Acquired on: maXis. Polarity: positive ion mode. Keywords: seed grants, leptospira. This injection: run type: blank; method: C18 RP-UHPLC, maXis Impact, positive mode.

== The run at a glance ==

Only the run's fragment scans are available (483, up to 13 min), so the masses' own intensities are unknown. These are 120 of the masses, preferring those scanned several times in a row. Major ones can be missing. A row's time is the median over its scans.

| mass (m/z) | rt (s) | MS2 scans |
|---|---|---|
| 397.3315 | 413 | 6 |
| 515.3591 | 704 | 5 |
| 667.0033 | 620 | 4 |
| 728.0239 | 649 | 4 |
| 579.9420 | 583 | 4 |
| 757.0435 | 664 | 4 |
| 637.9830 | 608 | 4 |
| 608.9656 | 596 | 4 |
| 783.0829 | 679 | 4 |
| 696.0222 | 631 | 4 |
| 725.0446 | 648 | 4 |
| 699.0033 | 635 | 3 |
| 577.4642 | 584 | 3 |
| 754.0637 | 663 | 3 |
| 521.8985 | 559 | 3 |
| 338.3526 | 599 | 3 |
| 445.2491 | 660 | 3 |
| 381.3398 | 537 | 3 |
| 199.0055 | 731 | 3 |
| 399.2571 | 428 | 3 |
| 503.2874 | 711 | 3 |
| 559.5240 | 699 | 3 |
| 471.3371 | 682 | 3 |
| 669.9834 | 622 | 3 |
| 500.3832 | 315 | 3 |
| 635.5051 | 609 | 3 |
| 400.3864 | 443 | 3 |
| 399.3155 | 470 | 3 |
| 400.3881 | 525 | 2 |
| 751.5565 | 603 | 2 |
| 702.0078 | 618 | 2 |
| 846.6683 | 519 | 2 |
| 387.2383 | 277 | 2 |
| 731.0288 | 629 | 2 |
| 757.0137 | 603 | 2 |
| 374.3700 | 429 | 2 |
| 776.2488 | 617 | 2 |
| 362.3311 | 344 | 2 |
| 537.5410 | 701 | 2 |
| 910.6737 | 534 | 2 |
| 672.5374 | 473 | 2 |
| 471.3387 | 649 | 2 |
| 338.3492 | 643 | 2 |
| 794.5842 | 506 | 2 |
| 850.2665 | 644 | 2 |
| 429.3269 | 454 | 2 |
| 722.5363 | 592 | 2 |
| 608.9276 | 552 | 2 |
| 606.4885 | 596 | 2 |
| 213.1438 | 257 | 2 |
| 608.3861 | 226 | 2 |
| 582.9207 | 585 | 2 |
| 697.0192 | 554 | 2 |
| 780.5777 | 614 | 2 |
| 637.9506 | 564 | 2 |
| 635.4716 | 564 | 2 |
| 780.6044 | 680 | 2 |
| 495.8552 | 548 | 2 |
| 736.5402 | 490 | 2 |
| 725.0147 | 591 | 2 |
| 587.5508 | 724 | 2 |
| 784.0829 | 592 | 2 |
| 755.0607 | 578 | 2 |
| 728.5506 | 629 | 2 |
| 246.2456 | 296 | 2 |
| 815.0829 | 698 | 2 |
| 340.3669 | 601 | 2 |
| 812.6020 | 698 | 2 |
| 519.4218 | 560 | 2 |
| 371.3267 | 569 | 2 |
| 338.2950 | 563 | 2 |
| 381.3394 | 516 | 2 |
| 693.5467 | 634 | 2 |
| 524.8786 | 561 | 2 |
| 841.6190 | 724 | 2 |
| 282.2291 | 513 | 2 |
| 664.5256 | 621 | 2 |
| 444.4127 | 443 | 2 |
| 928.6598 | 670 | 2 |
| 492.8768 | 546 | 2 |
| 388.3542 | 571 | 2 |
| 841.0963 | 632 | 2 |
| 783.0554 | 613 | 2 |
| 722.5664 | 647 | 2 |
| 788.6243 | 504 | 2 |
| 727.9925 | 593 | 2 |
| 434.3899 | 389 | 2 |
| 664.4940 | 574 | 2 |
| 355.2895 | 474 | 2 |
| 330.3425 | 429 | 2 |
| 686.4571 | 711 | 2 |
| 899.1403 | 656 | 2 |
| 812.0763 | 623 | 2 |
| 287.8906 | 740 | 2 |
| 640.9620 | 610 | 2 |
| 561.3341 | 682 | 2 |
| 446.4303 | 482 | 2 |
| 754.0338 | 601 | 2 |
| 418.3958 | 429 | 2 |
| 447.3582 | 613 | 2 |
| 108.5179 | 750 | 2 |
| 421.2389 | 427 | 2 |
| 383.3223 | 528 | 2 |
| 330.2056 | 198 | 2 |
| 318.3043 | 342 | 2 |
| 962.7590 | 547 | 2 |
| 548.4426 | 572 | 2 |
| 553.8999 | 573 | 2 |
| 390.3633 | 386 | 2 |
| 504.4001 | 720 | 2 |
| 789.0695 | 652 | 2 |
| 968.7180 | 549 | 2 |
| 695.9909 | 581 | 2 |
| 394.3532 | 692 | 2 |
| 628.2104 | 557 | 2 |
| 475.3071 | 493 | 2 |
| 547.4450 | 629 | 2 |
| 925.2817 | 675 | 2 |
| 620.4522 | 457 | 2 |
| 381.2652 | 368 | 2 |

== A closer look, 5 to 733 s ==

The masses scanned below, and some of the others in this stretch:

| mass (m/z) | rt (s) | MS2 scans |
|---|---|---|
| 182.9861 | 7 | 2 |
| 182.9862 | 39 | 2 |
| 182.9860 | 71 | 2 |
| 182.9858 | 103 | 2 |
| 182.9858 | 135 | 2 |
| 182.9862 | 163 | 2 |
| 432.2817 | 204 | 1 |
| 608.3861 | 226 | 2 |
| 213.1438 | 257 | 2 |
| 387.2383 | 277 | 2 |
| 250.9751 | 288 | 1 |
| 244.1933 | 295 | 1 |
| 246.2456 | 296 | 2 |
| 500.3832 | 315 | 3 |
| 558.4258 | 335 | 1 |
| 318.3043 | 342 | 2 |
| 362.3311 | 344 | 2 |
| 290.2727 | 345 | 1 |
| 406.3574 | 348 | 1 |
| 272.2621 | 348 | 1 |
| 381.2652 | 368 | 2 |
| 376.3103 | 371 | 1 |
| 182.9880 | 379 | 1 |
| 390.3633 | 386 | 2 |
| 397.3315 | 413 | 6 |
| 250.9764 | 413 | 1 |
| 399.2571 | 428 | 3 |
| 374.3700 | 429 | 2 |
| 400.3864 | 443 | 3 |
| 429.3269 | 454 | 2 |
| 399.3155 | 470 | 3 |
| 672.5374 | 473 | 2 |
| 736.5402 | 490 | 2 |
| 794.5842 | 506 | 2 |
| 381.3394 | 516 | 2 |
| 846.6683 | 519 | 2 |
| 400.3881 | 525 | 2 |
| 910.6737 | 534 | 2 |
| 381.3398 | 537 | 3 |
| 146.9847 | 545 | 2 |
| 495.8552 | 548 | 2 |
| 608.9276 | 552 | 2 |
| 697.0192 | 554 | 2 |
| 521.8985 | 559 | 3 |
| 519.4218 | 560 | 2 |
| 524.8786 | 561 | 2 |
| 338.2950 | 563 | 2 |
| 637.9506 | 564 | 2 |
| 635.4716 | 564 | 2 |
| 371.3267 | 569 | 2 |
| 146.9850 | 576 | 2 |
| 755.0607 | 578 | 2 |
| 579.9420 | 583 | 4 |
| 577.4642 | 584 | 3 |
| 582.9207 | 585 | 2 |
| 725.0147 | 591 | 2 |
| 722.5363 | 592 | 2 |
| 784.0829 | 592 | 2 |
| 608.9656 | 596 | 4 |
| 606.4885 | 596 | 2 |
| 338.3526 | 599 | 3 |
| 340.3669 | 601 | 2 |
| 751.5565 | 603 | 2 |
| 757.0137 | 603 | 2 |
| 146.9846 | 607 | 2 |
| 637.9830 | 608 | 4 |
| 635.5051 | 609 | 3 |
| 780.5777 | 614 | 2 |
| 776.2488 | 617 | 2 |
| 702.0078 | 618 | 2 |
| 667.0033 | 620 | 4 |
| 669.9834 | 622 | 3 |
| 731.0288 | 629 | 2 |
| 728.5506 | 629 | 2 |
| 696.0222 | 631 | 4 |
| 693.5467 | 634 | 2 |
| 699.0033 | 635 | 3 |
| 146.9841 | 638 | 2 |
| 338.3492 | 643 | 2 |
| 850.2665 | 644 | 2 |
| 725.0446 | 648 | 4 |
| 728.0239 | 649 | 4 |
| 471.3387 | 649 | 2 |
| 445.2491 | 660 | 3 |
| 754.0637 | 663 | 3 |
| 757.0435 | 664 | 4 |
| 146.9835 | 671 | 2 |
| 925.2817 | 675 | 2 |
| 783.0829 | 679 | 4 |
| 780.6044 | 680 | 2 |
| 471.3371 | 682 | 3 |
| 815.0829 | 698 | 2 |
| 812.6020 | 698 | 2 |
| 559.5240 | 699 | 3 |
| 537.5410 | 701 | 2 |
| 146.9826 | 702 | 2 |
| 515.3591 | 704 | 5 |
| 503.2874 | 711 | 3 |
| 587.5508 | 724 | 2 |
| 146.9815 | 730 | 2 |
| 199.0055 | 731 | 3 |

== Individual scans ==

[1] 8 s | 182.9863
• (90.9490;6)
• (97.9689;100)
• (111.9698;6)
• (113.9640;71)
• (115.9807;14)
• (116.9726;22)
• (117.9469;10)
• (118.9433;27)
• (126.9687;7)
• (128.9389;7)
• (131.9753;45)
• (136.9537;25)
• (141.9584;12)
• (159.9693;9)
Likely inorganic or metal-containing ion. Confidence 0.80.

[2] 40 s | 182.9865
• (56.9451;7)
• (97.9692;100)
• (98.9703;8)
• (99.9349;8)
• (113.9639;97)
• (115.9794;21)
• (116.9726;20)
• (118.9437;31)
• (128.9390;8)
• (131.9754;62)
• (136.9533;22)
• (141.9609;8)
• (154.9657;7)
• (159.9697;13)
Likely inorganic or metal-containing ion. Confidence 0.80.

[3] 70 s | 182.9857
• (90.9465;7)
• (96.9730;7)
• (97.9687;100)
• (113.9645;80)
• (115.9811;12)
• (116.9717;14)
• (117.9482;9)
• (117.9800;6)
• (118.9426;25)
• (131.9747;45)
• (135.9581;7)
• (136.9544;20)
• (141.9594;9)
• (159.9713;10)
Likely inorganic or metal-containing ion. Confidence 0.80.

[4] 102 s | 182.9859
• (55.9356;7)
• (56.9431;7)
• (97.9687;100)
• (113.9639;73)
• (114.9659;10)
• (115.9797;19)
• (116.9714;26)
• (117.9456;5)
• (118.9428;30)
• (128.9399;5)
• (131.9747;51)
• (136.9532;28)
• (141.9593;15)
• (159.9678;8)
Likely inorganic or metal-containing ion. Confidence 0.80.

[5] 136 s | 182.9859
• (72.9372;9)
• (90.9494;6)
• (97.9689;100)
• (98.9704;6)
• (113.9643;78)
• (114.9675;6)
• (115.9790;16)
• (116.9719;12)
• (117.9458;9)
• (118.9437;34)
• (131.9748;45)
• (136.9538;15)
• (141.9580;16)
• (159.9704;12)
Likely inorganic or metal-containing ion. Confidence 0.80.

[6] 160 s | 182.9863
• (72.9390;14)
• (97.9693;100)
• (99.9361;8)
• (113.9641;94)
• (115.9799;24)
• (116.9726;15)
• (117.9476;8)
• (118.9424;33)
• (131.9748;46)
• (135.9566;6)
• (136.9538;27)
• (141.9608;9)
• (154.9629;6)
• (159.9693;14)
Likely inorganic or metal-containing ion. Confidence 0.80.

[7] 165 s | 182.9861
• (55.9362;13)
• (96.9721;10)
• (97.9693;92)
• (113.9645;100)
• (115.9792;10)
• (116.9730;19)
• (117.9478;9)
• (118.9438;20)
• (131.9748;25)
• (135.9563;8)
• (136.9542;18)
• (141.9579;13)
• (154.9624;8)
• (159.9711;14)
Likely inorganic or metal-containing ion. Confidence 0.80.

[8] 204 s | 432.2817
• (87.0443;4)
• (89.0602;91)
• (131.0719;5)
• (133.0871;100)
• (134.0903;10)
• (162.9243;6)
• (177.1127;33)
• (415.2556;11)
Likely Nonaethylene glycol, OCCOCCOCCOCCOCCOCCOCCOCCOCCO (C18H38O10, [M+NH4]+). Confidence 0.87. Class: Organooxygen compounds.
Possible structures for C18H38O10 [M+NH4]+ (probability):
Nonaethylene glycol, OCCOCCOCCOCCOCCOCCOCCOCCOCCO 87%
not listed 13%
Peaks:
415.2556 C18H39O10+
177.1127 C8H17O4+ (piece *CCOCCOCCOCCO)
133.0871 C6H13O3+ (piece *CCOCCOCCO)
131.0719 C6H11O3+
89.0602 C4H9O2+ (piece *CCOCCO)
87.0443 C4H7O2+

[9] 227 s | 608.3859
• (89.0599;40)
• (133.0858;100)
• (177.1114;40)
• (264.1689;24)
Likely HO-PEG13-OH, OCCOCCOCCOCCOCCOCCOCCOCCOCCOCCOCCOCCOCCO (C26H54O14, [M+NH4]+). Confidence 0.90. Class: Organooxygen compounds.
Possible structures for C26H54O14 [M+NH4]+ (probability):
HO-PEG13-OH, OCCOCCOCCOCCOCCOCCOCCOCCOCCOCCOCCOCCOCCO 90%
not listed 10%
Peaks:
177.1114 C8H17O4+ (piece *CCOCCOCCOCCO)
133.0858 C6H13O3+ (piece *CCOCCOCCO)
89.0599 C4H9O2+ (piece *CCOCCO)

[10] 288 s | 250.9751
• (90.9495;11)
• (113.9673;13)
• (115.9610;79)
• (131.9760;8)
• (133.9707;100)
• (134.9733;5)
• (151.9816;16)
Likely inorganic or metal-containing ion. Confidence 0.80.

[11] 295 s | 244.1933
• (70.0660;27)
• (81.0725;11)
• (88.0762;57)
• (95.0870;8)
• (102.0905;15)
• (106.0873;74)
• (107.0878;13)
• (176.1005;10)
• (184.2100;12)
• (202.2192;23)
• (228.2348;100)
Best ion formula, uncertain: C13H26NO3+. Confidence 0.54.
Peaks:
106.0873 C4H12NO2+
102.0905 C5H12NO+
95.0870 C7H11+
88.0762 C4H10NO+
70.0660 C4H8N+

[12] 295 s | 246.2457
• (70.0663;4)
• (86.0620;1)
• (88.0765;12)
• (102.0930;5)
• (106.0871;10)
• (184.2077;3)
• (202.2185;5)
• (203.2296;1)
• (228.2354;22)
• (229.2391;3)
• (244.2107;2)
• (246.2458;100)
Ion formula C14H32NO2+; adduct and structure open. Confidence 1.00.
Peaks:
246.2458 C14H32NO2+ (precursor)
202.2185 C12H28NO+
184.2077 C12H26N+

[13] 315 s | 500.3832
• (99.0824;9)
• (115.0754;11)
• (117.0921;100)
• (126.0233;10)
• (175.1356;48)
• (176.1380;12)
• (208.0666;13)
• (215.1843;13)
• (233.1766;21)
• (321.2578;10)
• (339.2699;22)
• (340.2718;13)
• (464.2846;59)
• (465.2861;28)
Ion formula C24H54NO9+; adduct and structure open. A better scan would help confirm this.

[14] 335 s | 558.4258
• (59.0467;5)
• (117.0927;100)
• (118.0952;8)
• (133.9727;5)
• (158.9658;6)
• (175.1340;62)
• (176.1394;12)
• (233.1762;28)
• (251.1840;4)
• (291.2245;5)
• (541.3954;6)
Tentatively PPG (9), CC(O)COC(C)COC(C)COC(C)COC(C)COC(C)COC(C)COC(C)COC(C)CO or a related isomer (C27H56O10, [M+NH4]+). Confidence 0.56.
Possible structures for C27H56O10 [M+NH4]+ (probability):
PPG (9), CC(O)COC(C)COC(C)COC(C)COC(C)COC(C)COC(C)COC(C)COC(C)CO 47%
not listed 53%
Peaks:
541.3954 C27H57O10+
251.1840 C12H27O5+
233.1762 C12H25O4+
175.1340 C9H19O3+
117.0927 C6H13O2+

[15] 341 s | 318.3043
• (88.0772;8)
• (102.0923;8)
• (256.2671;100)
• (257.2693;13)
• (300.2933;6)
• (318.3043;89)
Best ion formula, uncertain: C18H40NO3+.

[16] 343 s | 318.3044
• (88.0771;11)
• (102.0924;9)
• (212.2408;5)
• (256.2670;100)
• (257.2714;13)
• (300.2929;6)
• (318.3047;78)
Ion C18H40NO3+, likely [M+H]+ of C18H39NO3; structure open.

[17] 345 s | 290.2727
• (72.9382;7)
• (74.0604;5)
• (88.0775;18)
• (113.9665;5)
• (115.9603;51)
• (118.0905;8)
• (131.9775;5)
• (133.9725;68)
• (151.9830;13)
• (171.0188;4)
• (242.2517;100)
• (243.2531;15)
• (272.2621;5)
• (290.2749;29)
Best ion formula, uncertain: C16H36NO3+. This ion alone may not settle the call. Much of the strong signal is not assigned to this ion.

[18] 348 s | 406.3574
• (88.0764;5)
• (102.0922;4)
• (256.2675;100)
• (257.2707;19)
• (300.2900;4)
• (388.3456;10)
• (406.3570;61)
Ion formula C22H48NO5+; adduct and structure open. Much of the strong signal is not assigned to this ion.

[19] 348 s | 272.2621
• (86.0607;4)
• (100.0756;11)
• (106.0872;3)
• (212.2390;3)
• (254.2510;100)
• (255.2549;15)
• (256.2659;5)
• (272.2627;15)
Ion C16H34NO2+, likely [M+H]+ of C16H33NO2; structure open. Confidence 0.80.
Possible structures for C16H33NO2 [M+H]+ (probability):
CCCCCCCCCCCCN1CCOC(O)C1 (in silico) 11%
not listed 89%
Peaks:
254.2510 C16H32NO+
100.0756 C5H10NO+

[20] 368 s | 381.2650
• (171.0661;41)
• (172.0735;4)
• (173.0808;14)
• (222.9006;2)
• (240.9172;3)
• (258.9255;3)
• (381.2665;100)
Ion C20H38NaO5+, likely [M+Na]+ of C20H38O5; structure open. This ion alone may not settle the call. Confidence 0.76.
Peaks:
173.0808 C8H13O4+
171.0661 C8H11O4+

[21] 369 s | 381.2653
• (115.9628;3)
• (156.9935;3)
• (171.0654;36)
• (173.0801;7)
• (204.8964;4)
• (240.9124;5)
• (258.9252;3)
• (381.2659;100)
Ion C20H38NaO5+, likely [M+Na]+ of C20H38O5; structure open. This ion alone may not settle the call. Confidence 0.78.
Peaks:
381.2659 C20H38NaO5+ (precursor)
171.0654 C8H11O4+

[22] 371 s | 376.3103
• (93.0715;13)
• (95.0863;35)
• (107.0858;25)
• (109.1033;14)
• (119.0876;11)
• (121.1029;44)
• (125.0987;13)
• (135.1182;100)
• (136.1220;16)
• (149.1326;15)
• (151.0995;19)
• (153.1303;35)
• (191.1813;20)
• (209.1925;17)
Appears at about the same time as scan 20, and together they fit one molecule, C20H38O5, as [M+Na]+ there and [M+NH4]+ here. So this ion is probably C20H42NO5+.
Peaks:
191.1813 C14H23+
149.1326 C11H17+
135.1182 C10H15+
121.1029 C9H13+
119.0876 C9H11+
107.0858 C8H11+
95.0863 C7H11+
93.0715 C7H9+

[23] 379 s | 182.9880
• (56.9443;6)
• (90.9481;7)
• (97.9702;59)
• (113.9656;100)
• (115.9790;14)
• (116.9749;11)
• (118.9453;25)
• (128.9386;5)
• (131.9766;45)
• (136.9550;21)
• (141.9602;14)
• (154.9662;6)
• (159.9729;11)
Likely inorganic or metal-containing ion. Confidence 0.80.

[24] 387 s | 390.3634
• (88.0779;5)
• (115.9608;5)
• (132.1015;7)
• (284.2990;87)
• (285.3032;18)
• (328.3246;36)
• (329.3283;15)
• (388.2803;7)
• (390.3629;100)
Ion formula C22H48NO4+; adduct and structure open.

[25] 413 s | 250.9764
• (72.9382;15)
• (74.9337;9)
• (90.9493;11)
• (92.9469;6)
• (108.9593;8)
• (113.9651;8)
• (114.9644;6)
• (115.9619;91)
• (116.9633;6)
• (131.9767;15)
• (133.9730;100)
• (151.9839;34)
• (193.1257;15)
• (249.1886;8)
Likely inorganic or metal-containing ion. Confidence 0.80.

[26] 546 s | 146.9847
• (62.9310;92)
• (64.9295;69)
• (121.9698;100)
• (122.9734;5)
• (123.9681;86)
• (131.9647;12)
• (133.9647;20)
Likely inorganic or metal-containing ion. Confidence 0.80.

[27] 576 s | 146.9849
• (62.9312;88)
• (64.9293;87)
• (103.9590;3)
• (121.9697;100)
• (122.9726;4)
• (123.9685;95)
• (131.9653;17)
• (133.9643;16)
Likely inorganic or metal-containing ion. Confidence 0.80.

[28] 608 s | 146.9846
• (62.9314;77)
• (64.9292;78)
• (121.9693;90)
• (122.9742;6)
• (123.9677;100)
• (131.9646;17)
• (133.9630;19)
Likely inorganic or metal-containing ion. Confidence 0.80.

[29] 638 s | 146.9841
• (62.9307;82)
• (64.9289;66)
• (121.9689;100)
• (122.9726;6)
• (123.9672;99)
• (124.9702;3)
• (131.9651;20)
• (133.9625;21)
Likely inorganic or metal-containing ion. Confidence 0.80.

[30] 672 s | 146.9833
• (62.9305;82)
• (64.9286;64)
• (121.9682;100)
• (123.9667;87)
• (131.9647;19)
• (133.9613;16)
Likely inorganic or metal-containing ion. Confidence 0.80.

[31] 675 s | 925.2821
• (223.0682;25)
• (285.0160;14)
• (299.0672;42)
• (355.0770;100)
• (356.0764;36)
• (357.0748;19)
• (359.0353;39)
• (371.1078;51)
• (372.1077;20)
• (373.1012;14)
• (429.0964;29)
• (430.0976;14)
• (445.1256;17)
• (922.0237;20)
Likely siloxane background ion. Confidence 0.95.

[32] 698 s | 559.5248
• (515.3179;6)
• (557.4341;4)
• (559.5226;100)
Likely inorganic or metal-containing ion. A better scan would help confirm this. Confidence 0.74.

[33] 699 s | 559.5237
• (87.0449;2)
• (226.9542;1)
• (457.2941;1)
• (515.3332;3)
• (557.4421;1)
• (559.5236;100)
Best ion formula, uncertain: C34H68N2NaO2+. This ion alone may not settle the call.

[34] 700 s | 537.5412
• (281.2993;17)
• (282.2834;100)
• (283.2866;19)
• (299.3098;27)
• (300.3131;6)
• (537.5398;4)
Best ion formula, uncertain: C34H69N2O2+. A better scan would help confirm this. Much of the strong signal is not assigned to this ion.

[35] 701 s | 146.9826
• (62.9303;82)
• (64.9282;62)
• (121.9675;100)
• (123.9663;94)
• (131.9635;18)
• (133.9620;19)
Likely inorganic or metal-containing ion. Confidence 0.80.

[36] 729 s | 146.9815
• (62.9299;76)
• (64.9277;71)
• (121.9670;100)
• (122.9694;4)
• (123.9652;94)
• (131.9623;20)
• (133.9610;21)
Likely inorganic or metal-containing ion. Confidence 0.80.

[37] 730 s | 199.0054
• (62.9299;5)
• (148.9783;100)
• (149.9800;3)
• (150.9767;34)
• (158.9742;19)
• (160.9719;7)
Likely inorganic or metal-containing ion. Confidence 0.80.

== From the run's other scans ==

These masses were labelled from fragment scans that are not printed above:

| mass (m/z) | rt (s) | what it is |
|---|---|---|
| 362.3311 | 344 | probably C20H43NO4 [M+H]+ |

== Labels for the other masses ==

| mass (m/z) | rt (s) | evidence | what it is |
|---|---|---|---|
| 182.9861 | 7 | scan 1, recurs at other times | probably an inorganic or metal-containing ion (perhaps background, or a peak's tail) |
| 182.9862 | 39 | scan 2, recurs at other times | probably an inorganic or metal-containing ion (perhaps background, or a peak's tail) |
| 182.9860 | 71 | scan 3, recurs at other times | probably an inorganic or metal-containing ion (perhaps background, or a peak's tail) |
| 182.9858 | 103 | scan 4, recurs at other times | probably an inorganic or metal-containing ion (perhaps background, or a peak's tail) |
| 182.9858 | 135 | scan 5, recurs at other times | probably an inorganic or metal-containing ion (perhaps background, or a peak's tail) |
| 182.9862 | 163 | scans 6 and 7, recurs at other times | probably an inorganic or metal-containing ion (perhaps background, or a peak's tail) |
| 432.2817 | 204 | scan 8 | likely Nonaethylene glycol, C18H38O10 [M+NH4]+, usually a lab contaminant |
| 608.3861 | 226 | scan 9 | likely HO-PEG13-OH, C26H54O14 [M+NH4]+, usually a lab contaminant |
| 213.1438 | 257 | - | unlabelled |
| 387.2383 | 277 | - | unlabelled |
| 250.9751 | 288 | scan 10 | probably an inorganic or metal-containing ion |
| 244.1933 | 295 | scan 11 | tentatively C13H26NO3+ |
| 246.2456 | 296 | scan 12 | C14H32NO2+ |
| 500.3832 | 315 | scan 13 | probably C24H54NO9+ |
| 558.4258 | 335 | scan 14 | tentatively PPG (9) or an isomer, C27H56O10 [M+NH4]+, usually a lab contaminant |
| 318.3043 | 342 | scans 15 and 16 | probably C18H39NO3 [M+H]+ |
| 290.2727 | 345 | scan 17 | tentatively C16H36NO3+ (the spectrum may be mixed) |
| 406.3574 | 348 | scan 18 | probably C22H48NO5+ (the spectrum may be mixed) |
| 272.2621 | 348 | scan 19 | probably C16H33NO2 [M+H]+ |
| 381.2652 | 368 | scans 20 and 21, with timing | probably [M+Na]+ of the molecule that gives 376.3103 (C20H38O5) |
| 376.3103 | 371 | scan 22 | probably C20H38O5 [M+NH4]+ |
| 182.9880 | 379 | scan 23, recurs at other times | probably an inorganic or metal-containing ion (perhaps background, or a peak's tail) |
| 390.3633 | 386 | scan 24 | probably C22H48NO4+ |
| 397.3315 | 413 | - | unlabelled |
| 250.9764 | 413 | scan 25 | probably an inorganic or metal-containing ion |
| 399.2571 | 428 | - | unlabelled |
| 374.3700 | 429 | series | probably an ethoxylated polymer, one of a series 44.026 Da apart in neutral mass |
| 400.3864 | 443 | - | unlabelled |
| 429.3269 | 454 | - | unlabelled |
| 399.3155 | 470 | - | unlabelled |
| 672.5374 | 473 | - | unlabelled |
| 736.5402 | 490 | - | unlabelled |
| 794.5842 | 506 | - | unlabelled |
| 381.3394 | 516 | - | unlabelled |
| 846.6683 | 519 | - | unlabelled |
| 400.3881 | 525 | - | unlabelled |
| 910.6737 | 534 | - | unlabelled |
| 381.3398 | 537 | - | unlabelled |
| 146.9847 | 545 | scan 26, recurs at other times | probably an inorganic or metal-containing ion (perhaps background, or a peak's tail) |
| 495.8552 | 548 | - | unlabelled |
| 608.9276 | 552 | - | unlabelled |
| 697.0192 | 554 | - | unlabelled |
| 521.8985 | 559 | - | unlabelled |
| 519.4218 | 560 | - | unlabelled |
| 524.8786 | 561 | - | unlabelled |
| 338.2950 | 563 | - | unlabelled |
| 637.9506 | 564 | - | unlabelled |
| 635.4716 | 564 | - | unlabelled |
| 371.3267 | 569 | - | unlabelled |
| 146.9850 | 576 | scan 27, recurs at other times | probably an inorganic or metal-containing ion (perhaps background, or a peak's tail) |
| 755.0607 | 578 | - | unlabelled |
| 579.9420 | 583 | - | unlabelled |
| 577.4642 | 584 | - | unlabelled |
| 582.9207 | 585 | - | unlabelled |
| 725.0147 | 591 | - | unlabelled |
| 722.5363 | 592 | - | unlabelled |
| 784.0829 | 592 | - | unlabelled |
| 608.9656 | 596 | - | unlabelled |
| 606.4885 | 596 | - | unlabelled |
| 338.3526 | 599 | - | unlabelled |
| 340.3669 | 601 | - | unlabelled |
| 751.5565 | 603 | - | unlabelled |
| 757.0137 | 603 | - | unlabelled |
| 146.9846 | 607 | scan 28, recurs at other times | probably an inorganic or metal-containing ion (perhaps background, or a peak's tail) |
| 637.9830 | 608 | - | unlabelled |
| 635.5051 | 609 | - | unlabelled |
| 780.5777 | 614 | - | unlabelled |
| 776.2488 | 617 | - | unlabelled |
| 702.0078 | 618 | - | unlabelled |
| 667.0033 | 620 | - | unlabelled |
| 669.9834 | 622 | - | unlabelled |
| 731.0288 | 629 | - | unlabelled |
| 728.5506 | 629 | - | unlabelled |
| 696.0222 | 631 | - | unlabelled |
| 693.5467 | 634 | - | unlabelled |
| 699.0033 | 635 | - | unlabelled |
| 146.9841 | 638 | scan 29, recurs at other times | probably an inorganic or metal-containing ion (perhaps background, or a peak's tail) |
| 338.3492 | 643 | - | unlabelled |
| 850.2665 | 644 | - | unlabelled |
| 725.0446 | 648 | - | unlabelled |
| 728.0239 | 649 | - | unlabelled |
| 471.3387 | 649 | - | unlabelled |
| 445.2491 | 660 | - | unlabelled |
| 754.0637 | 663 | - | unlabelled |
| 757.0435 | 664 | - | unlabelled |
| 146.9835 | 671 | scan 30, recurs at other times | probably an inorganic or metal-containing ion (perhaps background, or a peak's tail) |
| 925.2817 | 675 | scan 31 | probably a siloxane background ion |
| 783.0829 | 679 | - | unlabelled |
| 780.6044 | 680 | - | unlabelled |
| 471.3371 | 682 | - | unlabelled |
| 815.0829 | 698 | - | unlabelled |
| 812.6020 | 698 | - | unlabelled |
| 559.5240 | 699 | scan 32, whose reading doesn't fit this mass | unlabelled |
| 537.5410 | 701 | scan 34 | tentatively C34H69N2O2+ (the spectrum may be mixed) |
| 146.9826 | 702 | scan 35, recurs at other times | probably an inorganic or metal-containing ion (perhaps background, or a peak's tail) |
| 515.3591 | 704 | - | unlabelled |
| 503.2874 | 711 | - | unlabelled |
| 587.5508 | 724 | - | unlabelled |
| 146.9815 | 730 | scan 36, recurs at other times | probably an inorganic or metal-containing ion (perhaps background, or a peak's tail) |
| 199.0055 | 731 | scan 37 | probably an inorganic or metal-containing ion |

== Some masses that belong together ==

- At 371 s, 2 masses probably come from one molecule, C20H38O5: 376.3103 [M+NH4]+ and 381.2652 [M+Na]+.